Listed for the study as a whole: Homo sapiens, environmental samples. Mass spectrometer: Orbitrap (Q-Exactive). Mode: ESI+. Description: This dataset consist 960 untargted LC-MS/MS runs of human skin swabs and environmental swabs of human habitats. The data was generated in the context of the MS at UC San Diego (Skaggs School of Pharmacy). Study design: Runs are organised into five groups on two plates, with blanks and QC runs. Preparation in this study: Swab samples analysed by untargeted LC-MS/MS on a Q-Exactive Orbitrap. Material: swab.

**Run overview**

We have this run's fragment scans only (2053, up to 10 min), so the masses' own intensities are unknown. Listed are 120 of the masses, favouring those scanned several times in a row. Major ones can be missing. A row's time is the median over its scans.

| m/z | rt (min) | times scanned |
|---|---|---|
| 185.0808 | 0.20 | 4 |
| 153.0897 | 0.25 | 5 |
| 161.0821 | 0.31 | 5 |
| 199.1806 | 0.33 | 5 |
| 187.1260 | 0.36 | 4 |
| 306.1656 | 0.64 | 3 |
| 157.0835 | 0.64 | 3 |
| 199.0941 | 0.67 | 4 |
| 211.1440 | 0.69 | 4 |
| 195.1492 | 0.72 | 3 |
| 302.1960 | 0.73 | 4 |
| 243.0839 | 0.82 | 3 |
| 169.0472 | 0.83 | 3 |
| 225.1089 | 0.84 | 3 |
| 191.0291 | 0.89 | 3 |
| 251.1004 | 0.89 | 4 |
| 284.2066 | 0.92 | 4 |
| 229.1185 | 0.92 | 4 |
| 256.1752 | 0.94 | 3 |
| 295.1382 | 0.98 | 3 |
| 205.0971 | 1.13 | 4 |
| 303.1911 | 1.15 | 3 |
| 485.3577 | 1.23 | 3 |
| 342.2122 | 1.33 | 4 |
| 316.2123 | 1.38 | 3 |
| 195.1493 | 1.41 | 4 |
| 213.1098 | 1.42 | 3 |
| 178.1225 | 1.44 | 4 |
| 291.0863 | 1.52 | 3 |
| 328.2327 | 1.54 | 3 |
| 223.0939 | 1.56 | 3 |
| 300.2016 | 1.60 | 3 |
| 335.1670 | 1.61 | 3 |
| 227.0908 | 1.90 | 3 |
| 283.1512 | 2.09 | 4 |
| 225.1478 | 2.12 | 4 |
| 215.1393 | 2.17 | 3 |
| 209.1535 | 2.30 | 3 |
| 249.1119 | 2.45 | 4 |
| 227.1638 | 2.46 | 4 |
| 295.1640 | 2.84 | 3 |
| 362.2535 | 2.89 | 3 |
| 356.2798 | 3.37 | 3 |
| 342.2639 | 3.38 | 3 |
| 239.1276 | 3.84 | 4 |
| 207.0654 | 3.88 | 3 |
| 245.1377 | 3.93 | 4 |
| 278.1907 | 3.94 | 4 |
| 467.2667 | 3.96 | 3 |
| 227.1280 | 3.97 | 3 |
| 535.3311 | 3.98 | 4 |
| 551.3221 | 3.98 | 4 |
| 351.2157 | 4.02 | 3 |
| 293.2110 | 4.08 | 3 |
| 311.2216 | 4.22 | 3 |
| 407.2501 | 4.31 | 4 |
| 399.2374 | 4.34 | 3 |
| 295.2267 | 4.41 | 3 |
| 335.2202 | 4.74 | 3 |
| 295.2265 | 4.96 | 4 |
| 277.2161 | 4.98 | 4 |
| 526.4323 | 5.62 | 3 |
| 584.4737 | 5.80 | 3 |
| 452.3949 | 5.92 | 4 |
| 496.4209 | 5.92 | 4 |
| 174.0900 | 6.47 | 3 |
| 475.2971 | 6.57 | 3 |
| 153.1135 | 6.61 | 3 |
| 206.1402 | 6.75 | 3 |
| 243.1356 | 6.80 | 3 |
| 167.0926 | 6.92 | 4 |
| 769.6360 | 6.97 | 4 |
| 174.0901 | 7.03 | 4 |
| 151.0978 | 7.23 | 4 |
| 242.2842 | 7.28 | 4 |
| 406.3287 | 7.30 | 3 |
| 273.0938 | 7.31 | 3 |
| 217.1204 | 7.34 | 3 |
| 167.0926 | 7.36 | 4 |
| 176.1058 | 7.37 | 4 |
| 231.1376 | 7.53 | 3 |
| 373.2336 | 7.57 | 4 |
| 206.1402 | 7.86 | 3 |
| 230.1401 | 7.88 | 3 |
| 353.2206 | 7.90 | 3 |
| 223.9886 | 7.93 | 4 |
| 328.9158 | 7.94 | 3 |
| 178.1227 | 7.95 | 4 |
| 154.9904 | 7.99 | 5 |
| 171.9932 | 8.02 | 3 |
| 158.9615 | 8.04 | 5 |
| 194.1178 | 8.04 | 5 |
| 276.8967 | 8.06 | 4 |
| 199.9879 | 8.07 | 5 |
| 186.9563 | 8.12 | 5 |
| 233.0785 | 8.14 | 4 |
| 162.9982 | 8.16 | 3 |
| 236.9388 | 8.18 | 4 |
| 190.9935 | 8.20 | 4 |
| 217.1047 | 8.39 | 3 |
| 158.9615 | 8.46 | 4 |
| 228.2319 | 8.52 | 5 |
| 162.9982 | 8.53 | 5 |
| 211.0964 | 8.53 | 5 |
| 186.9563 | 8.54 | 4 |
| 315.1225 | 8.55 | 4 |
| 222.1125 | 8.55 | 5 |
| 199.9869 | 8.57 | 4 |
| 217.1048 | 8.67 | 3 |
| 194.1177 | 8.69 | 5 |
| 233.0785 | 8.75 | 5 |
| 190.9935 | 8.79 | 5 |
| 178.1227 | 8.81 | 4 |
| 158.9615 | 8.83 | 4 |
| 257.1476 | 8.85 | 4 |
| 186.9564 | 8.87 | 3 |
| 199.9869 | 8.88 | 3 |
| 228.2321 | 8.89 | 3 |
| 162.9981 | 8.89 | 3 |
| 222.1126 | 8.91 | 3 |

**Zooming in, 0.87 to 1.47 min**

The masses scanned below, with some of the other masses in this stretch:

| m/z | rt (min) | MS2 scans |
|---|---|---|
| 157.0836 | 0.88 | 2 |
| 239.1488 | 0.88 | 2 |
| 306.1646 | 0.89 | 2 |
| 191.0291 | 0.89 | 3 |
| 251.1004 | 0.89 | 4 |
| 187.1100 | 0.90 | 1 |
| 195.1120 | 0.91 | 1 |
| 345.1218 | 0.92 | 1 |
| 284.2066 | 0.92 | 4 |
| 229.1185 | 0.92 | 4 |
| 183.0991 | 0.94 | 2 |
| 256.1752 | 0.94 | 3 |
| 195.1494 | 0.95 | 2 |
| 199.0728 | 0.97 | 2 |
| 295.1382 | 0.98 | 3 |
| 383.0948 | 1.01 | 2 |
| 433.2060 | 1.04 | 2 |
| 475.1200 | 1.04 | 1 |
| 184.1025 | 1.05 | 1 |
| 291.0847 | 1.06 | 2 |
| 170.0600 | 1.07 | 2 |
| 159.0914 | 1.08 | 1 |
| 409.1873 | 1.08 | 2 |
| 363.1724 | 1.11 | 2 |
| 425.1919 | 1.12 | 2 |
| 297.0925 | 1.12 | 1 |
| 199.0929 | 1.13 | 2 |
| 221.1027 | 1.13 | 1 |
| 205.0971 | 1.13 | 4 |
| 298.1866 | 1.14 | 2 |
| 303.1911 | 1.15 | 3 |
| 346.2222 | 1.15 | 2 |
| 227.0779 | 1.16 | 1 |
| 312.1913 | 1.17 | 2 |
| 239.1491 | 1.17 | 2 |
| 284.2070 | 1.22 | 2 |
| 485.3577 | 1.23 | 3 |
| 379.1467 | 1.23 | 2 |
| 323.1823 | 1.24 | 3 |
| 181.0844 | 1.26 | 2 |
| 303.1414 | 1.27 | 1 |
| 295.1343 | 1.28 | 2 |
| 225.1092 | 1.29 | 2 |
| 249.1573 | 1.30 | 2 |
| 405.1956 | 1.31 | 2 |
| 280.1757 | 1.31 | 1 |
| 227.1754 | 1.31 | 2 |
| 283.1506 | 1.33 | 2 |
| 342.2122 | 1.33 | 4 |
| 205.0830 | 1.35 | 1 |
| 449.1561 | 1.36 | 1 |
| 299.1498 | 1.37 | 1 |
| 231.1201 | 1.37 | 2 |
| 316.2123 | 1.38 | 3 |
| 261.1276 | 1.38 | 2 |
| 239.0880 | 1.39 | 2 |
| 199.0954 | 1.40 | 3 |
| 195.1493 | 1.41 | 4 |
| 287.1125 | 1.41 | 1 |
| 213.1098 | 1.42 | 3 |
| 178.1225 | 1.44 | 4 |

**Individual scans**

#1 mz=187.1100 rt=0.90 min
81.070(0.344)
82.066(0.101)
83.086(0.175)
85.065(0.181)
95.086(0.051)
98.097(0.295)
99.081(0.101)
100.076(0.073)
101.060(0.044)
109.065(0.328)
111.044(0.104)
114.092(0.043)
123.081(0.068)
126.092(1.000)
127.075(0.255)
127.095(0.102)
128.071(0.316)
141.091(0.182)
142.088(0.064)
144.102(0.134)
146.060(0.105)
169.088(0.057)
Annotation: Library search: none. Formula: undetermined. Small ions: 123.081 C8H11O+, 111.044 C6H7O2+, 109.065 C7H9O+, 100.076 C5H10NO+, 99.081 C6H11O+, 98.097 C6H12N+, 95.086 C7H11+, 85.065 C5H9O+, 83.086 C6H11+, 82.066 C5H8N+, 81.070 C6H9+.

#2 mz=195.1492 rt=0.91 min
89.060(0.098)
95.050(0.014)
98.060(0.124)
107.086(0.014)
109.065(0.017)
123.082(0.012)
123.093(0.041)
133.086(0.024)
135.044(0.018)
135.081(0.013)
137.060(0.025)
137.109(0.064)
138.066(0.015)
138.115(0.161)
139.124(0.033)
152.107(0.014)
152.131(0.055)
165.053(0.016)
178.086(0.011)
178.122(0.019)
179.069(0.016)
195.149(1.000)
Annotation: Composition C11H19N2O+; not identified further. A better scan would help confirm this. Confidence 0.97.
Assigned peaks:
- 95.050 C6H7O+
- 98.060 C5H8NO+
- 107.086 C8H11+
- 109.065 C7H9O+
- 135.081 C9H11O+
- 139.124 C8H15N2+
- 152.107 C9H14NO+
- 178.122 C11H16NO+
- 195.149 C11H19N2O+ (precursor)

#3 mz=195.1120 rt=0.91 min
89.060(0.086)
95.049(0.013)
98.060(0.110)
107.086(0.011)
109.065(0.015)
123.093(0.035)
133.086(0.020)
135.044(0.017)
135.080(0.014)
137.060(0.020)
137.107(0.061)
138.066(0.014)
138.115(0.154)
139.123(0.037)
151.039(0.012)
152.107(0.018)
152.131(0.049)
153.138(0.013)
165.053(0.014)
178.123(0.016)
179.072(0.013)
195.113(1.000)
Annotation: Ion formula probably C10H15N2O2+. A better scan would help confirm this. Confidence 0.88.
Assigned peaks:
- 95.049 C6H7O+
- 98.060 C5H8NO+
- 107.086 C8H11+
- 109.065 C7H9O+
- 135.044 C8H7O2+
- 135.080 C9H11O+
- 137.060 C8H9O2+
- 137.107 C8H13N2+
- 139.123 C8H15N2+
- 152.107 C9H14NO+
- 195.113 C10H15N2O2+ (precursor)

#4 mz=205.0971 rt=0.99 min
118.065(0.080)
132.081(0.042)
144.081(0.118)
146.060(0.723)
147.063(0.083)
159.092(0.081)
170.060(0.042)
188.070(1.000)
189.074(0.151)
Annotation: Level 2: Tryptophan | C11H12N2O2 | [M+H]+ | NC(Cc1c[nH]c2ccccc12)C(=O)O Alternative with the same formula: O=C(O)CNCc1c[nH]c2ccccc12. (Organoheterocyclic compounds / Indoles and derivatives).
Assigned peaks:
- 118.065 C8H8N+
- 132.081 C9H10N+
- 144.081 C10H10N+
- 146.060 C9H8NO+
- 159.092 C10H11N2+
- 170.060 C11H8NO+
- 188.070 C11H10NO2+

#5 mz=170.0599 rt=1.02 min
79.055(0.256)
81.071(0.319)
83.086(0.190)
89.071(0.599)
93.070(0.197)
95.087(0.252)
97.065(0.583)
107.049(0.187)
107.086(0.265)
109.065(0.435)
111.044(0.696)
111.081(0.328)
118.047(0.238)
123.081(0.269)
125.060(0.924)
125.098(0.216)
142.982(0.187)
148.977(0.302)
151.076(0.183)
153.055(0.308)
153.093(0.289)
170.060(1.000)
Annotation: Composition C11H8NO+; not identified further. Another ion of the same compound would help confirm this. Much of the strong signal is not assigned to this ion.

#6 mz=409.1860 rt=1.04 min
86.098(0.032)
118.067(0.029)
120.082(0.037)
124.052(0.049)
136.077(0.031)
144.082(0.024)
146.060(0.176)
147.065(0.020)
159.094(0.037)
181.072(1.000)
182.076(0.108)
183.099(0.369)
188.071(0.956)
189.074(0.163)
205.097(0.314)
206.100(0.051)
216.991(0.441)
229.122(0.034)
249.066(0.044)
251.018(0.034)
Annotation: Appears at about the same time as scan 4, and the two masses fit one molecule, C11H12N2O2, as [M+H]+ there and [2M+H]+ here. Likely Tryptophan, NC(Cc1c[nH]c2ccccc12)C(=O)O (C11H12N2O2, [2M+H]+). Another ion of the same compound would help confirm this. Confidence 0.70.
Assigned peaks:
- 146.060 C9H8NO+
- 181.072 C7H9N4O2+
- 188.071 C11H10NO2+ (piece *C(Cc1c[nH]c2ccccc12)C(=O)O)
- 205.097 C11H13N2O2+
- 249.066 C15H9N2O2+

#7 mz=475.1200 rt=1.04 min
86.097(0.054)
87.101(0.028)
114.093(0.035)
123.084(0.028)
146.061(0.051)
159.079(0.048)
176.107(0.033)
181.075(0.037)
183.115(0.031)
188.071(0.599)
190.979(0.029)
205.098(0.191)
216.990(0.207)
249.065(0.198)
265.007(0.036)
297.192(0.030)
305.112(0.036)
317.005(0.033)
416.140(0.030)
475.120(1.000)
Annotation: Composition C21H24NaO11+; not identified further. Another ion of the same compound would help confirm this.

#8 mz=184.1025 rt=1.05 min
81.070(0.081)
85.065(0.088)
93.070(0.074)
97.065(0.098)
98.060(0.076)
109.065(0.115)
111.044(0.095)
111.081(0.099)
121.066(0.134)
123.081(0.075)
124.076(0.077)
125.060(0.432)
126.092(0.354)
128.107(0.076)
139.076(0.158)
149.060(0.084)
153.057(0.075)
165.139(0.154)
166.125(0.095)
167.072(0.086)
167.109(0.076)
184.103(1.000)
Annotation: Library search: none. Formula: undetermined.

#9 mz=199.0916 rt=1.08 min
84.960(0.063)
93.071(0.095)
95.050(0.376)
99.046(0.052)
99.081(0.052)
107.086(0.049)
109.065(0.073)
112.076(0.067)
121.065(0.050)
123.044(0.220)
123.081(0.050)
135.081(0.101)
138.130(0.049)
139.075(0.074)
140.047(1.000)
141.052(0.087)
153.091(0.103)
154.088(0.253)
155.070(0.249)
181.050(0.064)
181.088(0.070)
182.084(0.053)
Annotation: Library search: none. Formula: undetermined. Small ions: 135.081 C9H11O+, 123.081 C8H11O+, 121.065 C8H9O+, 112.076 C6H10NO+, 109.065 C7H9O+, 99.081 C6H11O+, 95.050 C6H7O+, 93.071 C7H9+.

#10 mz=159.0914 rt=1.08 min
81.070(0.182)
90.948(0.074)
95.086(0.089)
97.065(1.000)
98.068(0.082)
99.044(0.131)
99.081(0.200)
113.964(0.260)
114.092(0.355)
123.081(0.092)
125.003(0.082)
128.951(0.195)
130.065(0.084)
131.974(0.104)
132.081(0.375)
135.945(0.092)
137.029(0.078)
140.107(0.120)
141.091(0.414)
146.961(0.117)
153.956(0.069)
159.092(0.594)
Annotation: Ion formula probably C10H11N2+. A better scan would help confirm this. Much of the strong signal is not assigned to this ion.

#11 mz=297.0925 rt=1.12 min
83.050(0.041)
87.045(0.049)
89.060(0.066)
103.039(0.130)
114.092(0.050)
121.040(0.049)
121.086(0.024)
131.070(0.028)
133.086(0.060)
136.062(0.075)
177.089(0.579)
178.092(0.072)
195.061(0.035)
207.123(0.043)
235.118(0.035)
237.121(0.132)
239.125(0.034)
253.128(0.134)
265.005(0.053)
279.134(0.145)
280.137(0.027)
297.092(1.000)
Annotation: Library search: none. Formula: undetermined. Small ions: 136.062 C5H6N5+, 114.092 C6H12NO+, 103.039 C4H7O3+, 89.060 C4H9O2+, 87.045 C4H7O2+, 83.050 C5H7O+.

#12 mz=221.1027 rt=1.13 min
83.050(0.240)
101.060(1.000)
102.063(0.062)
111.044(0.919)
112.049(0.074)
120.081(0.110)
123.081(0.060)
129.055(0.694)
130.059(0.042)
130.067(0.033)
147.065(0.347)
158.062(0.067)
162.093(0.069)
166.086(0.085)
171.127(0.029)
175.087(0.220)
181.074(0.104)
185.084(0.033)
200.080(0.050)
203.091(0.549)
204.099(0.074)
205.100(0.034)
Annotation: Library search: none. Formula: undetermined. Small ions: 129.055 C6H9O3+, 120.081 C8H10N+, 101.060 C5H9O2+, 83.050 C5H7O+.

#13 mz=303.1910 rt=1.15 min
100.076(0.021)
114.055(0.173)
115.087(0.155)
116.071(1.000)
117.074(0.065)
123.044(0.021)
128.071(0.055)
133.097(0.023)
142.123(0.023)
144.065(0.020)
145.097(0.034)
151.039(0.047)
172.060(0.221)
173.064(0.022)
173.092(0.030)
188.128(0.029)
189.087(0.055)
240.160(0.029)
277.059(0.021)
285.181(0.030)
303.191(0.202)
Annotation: C14H27N2O5+; most likely C14H26N2O5 as [M+H]+. No structure assigned. Confidence 0.89. Likely class: Carboxylic acids and derivatives. A better scan would help confirm this.
Assigned peaks:
- 114.055 C5H8NO2+
- 115.087 C5H11N2O+
- 116.071 C5H10NO2+
- 128.071 C6H10NO2+
- 151.039 C8H7O3+
- 172.060 C7H10NO4+
- 189.087 C7H13N2O4+
- 303.191 C14H27N2O5+ (precursor)
Structure candidates for C14H26N2O5 [M+H]+, most likely first:
- 9-[[(1S)-4-amino-1-carboxybutyl]amino]-9-oxononanoic acid, NCCCC(NC(=O)CCCCCCCC(=O)O)C(=O)O: 23%
- something else: 77%

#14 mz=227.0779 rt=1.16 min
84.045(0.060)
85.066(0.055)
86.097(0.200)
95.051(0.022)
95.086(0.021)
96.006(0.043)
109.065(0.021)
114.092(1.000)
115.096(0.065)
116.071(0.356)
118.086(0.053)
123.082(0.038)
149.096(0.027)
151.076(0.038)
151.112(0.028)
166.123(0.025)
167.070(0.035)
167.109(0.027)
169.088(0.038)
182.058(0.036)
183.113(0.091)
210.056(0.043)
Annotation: Ion formula probably C11H12N2NaO2+. The call may need more than this one scan.

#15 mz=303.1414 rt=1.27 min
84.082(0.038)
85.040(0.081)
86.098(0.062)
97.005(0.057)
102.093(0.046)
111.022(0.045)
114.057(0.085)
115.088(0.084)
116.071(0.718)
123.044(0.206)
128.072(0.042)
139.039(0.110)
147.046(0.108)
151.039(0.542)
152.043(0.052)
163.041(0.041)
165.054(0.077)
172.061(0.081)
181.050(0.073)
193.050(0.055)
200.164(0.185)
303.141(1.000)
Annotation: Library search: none. Formula: undetermined. Small ions: 123.044 C7H7O2+, 116.071 C5H10NO2+, 85.040 C3H5N2O+.

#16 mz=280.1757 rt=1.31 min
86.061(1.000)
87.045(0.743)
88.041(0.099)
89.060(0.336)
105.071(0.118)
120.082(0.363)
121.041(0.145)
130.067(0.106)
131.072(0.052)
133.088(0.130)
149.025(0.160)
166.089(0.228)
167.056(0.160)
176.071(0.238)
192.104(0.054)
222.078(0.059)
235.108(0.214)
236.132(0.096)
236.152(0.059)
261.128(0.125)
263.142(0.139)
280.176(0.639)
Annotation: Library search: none. Formula: undetermined. Small ions: 167.056 C6H7N4O2+, 89.060 C4H9O2+, 87.045 C4H7O2+, 86.061 C4H8NO+. Commonly read as 89.060 (polyethylene glycol unit), though other structures fit.

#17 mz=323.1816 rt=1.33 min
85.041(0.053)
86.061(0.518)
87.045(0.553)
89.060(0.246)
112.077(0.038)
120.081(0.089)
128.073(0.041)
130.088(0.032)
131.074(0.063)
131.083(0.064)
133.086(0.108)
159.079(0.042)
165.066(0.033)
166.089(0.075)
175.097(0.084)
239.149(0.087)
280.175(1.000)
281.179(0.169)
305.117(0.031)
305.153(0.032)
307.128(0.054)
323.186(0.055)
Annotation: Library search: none. Candidate ion formulas, none certain: C13H27N2O7+, score 0.14. Small ions: 133.086 C6H13O3+, 120.081 C8H10N+, 89.060 C4H9O2+, 87.045 C4H7O2+, 86.061 C4H8NO+. Commonly read as 89.060 (polyethylene glycol unit), though other structures fit.

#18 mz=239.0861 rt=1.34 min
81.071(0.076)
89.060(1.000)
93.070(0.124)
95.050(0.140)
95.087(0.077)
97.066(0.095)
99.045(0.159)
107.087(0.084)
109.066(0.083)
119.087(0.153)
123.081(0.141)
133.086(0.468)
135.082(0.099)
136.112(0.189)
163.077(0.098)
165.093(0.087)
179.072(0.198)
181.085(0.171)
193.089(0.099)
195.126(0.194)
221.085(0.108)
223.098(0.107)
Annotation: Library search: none. Formula: undetermined. Small ions: 136.112 C9H14N+, 123.081 C8H11O+, 99.045 C5H7O2+, 95.050 C6H7O+, 93.070 C7H9+.

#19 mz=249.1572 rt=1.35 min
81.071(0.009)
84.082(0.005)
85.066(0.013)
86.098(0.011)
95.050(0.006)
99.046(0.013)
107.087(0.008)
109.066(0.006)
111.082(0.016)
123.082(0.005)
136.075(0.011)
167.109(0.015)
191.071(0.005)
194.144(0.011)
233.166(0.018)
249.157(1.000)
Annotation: Ion formula probably C12H22N2NaO2+. Another ion of the same compound would help confirm this.

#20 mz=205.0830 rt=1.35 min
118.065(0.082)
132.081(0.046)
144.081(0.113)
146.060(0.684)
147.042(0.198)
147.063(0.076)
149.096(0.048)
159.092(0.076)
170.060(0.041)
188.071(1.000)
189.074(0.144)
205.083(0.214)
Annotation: Ion formula probably C10H14NaO3+. Much of the strong signal is not assigned to this ion.

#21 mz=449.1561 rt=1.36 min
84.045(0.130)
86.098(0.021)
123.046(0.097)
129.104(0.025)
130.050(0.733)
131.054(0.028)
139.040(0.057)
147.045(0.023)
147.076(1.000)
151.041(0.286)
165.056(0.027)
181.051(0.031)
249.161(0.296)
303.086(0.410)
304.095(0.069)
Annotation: C21H25N2O9+; most likely C21H24N2O9 as [M+H]+. No structure assigned. Confidence 0.87.
Assigned peaks:
- 84.045 C4H6NO+
- 130.050 C5H8NO3+
- 147.076 C5H11N2O3+
- 303.086 C16H15O6+
Structure candidates for C21H24N2O9 [M+H]+, most likely first:
- NC(=O)CCC(NCc1c(O)cc(O)c2c1OC(c1ccc(O)c(O)c1)C(O)C2)C(=O)O (in silico): 15%
- something else: 85%

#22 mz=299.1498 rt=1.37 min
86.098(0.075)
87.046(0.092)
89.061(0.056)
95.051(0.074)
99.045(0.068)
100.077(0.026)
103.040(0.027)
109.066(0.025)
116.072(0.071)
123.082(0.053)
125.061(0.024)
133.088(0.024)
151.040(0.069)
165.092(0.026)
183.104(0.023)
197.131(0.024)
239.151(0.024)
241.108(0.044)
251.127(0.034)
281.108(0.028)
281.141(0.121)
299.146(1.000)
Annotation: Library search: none. Formula: undetermined. Mass differences fit H2O to 281.141. Small ions: 165.092 C10H13O2+.

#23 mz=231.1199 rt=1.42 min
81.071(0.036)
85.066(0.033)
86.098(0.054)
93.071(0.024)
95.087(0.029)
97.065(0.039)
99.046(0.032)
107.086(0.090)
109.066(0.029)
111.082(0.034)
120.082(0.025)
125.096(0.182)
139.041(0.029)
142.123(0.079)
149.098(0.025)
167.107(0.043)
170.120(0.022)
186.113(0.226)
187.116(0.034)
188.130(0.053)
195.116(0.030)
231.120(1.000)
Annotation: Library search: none. Formula: undetermined. Small ions: 107.086 C8H11+, 81.071 C6H9+.

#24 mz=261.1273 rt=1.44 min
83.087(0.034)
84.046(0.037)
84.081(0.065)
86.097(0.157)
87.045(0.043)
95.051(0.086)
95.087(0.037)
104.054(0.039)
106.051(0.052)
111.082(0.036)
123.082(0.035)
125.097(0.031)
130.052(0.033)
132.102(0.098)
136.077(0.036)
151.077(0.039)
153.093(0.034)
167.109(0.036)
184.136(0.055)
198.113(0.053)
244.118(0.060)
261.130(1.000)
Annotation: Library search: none. Formula: undetermined. Small ions: 132.102 C6H14NO2+, 106.051 C3H8NO3+, 87.045 C4H7O2+, 86.097 C5H12N+, 84.081 C5H10N+. Commonly read as 86.097 (leucine or isoleucine immonium), 84.081 (lysine or pipecolate immonium), though other structures fit.

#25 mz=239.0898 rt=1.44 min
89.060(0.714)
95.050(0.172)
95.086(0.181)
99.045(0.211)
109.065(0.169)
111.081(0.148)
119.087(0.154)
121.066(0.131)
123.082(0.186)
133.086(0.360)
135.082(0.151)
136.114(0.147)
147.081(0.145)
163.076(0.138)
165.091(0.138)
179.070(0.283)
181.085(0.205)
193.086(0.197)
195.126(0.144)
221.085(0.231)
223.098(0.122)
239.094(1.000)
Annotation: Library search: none. Formula: undetermined. Mass differences fit CH2O2 to 193.086, C2H4O2 to 179.070, C2H2O3 to 165.091. Small ions: 133.086 C6H13O3+, 111.081 C7H11O+, 109.065 C7H9O+, 99.045 C5H7O2+, 95.086 C7H11+, 95.050 C6H7O+, 89.060 C4H9O2+. Commonly read as 133.086 (polyethylene glycol unit), 89.060 (polyethylene glycol unit), though other structures fit.

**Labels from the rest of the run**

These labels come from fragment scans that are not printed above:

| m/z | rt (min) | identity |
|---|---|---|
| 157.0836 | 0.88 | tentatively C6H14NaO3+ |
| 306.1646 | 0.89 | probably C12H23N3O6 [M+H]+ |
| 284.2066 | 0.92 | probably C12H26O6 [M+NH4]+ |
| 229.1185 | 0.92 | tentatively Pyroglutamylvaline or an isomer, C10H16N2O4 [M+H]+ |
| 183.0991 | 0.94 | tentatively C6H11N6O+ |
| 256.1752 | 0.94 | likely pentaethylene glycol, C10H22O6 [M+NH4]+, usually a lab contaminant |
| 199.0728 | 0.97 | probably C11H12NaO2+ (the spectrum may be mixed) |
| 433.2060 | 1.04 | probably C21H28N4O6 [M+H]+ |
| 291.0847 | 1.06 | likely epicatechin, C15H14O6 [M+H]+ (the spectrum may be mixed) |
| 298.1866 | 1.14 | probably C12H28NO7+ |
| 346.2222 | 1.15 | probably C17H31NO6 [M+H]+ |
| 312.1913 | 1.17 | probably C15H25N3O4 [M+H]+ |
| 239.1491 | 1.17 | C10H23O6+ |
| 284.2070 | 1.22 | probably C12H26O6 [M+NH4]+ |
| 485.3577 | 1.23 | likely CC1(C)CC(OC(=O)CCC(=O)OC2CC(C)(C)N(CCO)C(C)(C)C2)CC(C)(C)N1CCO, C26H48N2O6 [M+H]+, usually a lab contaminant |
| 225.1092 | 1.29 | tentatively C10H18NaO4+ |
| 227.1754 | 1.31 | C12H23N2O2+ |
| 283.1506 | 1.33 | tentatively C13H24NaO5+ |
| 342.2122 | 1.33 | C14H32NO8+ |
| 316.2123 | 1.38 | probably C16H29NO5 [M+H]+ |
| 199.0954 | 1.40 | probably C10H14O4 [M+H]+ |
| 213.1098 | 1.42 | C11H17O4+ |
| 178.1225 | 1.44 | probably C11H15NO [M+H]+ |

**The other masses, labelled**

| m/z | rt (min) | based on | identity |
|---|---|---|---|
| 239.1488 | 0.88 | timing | probably [M+H]+ of the molecule that gives 256.1752 (likely pentaethylene glycol), usually a lab contaminant |
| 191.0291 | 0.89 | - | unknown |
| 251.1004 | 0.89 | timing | probably [M+Na]+ of the molecule that gives 229.1185 (tentatively Pyroglutamylvaline or an isomer) |
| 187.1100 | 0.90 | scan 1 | unknown |
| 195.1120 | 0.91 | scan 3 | tentatively C10H15N2O2+ |
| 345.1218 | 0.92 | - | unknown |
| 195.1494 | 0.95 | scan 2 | probably C11H19N2O+ |
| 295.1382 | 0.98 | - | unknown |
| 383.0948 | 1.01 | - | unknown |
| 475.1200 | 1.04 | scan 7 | probably C21H24NaO11+ |
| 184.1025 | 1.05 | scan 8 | unknown |
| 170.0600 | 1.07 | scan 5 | probably C11H8NO+ (the spectrum may be mixed) |
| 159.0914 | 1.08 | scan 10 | tentatively C10H11N2+ (the spectrum may be mixed) |
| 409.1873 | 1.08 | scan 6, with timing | probably [2M+H]+ of the molecule that gives 205.0971 (putatively Tryptophan or an isomer) |
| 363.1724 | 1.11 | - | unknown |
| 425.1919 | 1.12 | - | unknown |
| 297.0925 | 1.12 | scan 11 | unknown |
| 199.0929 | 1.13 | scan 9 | unknown |
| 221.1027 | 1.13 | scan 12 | unknown |
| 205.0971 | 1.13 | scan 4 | putatively Tryptophan or an isomer, C11H12N2O2 [M+H]+ |
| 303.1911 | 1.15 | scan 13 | probably C14H26N2O5 [M+H]+ |
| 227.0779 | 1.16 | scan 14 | tentatively C11H12N2NaO2+ |
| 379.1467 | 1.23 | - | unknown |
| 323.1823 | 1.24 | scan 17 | unknown |
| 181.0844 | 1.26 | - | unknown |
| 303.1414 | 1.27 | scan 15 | unknown |
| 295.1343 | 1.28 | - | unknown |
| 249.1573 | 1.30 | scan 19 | tentatively C12H22N2NaO2+ |
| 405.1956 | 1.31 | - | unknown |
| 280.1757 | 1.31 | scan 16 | unknown |
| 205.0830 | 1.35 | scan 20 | tentatively C10H14NaO3+ (the spectrum may be mixed) |
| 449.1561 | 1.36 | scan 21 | probably C21H24N2O9 [M+H]+ |
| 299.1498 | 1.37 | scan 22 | unknown |
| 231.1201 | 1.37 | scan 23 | unknown |
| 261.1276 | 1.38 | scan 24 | unknown |
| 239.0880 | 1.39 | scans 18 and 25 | unknown |
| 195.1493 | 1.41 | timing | probably [M+NH4]+ of the molecule that gives 178.1225 (C11H15NO) |
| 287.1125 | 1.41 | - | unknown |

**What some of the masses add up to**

- At 0.92 min, 2 masses probably come from one molecule, tentatively Pyroglutamylvaline or an isomer (C10H16N2O4): 229.1185 [M+H]+ and 251.1004 [M+Na]+.
- At 0.94 min, 2 masses probably come from one molecule, likely pentaethylene glycol (C10H22O6), usually a lab contaminant: 256.1752 [M+NH4]+ and 239.1488 [M+H]+.
- At 1.13 min, 2 masses probably come from one molecule, putatively Tryptophan or an isomer (C11H12N2O2): 205.0971 [M+H]+ and 409.1873 [2M+H]+.
- At 1.44 min, 2 masses probably come from one molecule, C11H15NO: 178.1225 [M+H]+ and 195.1493 [M+NH4]+.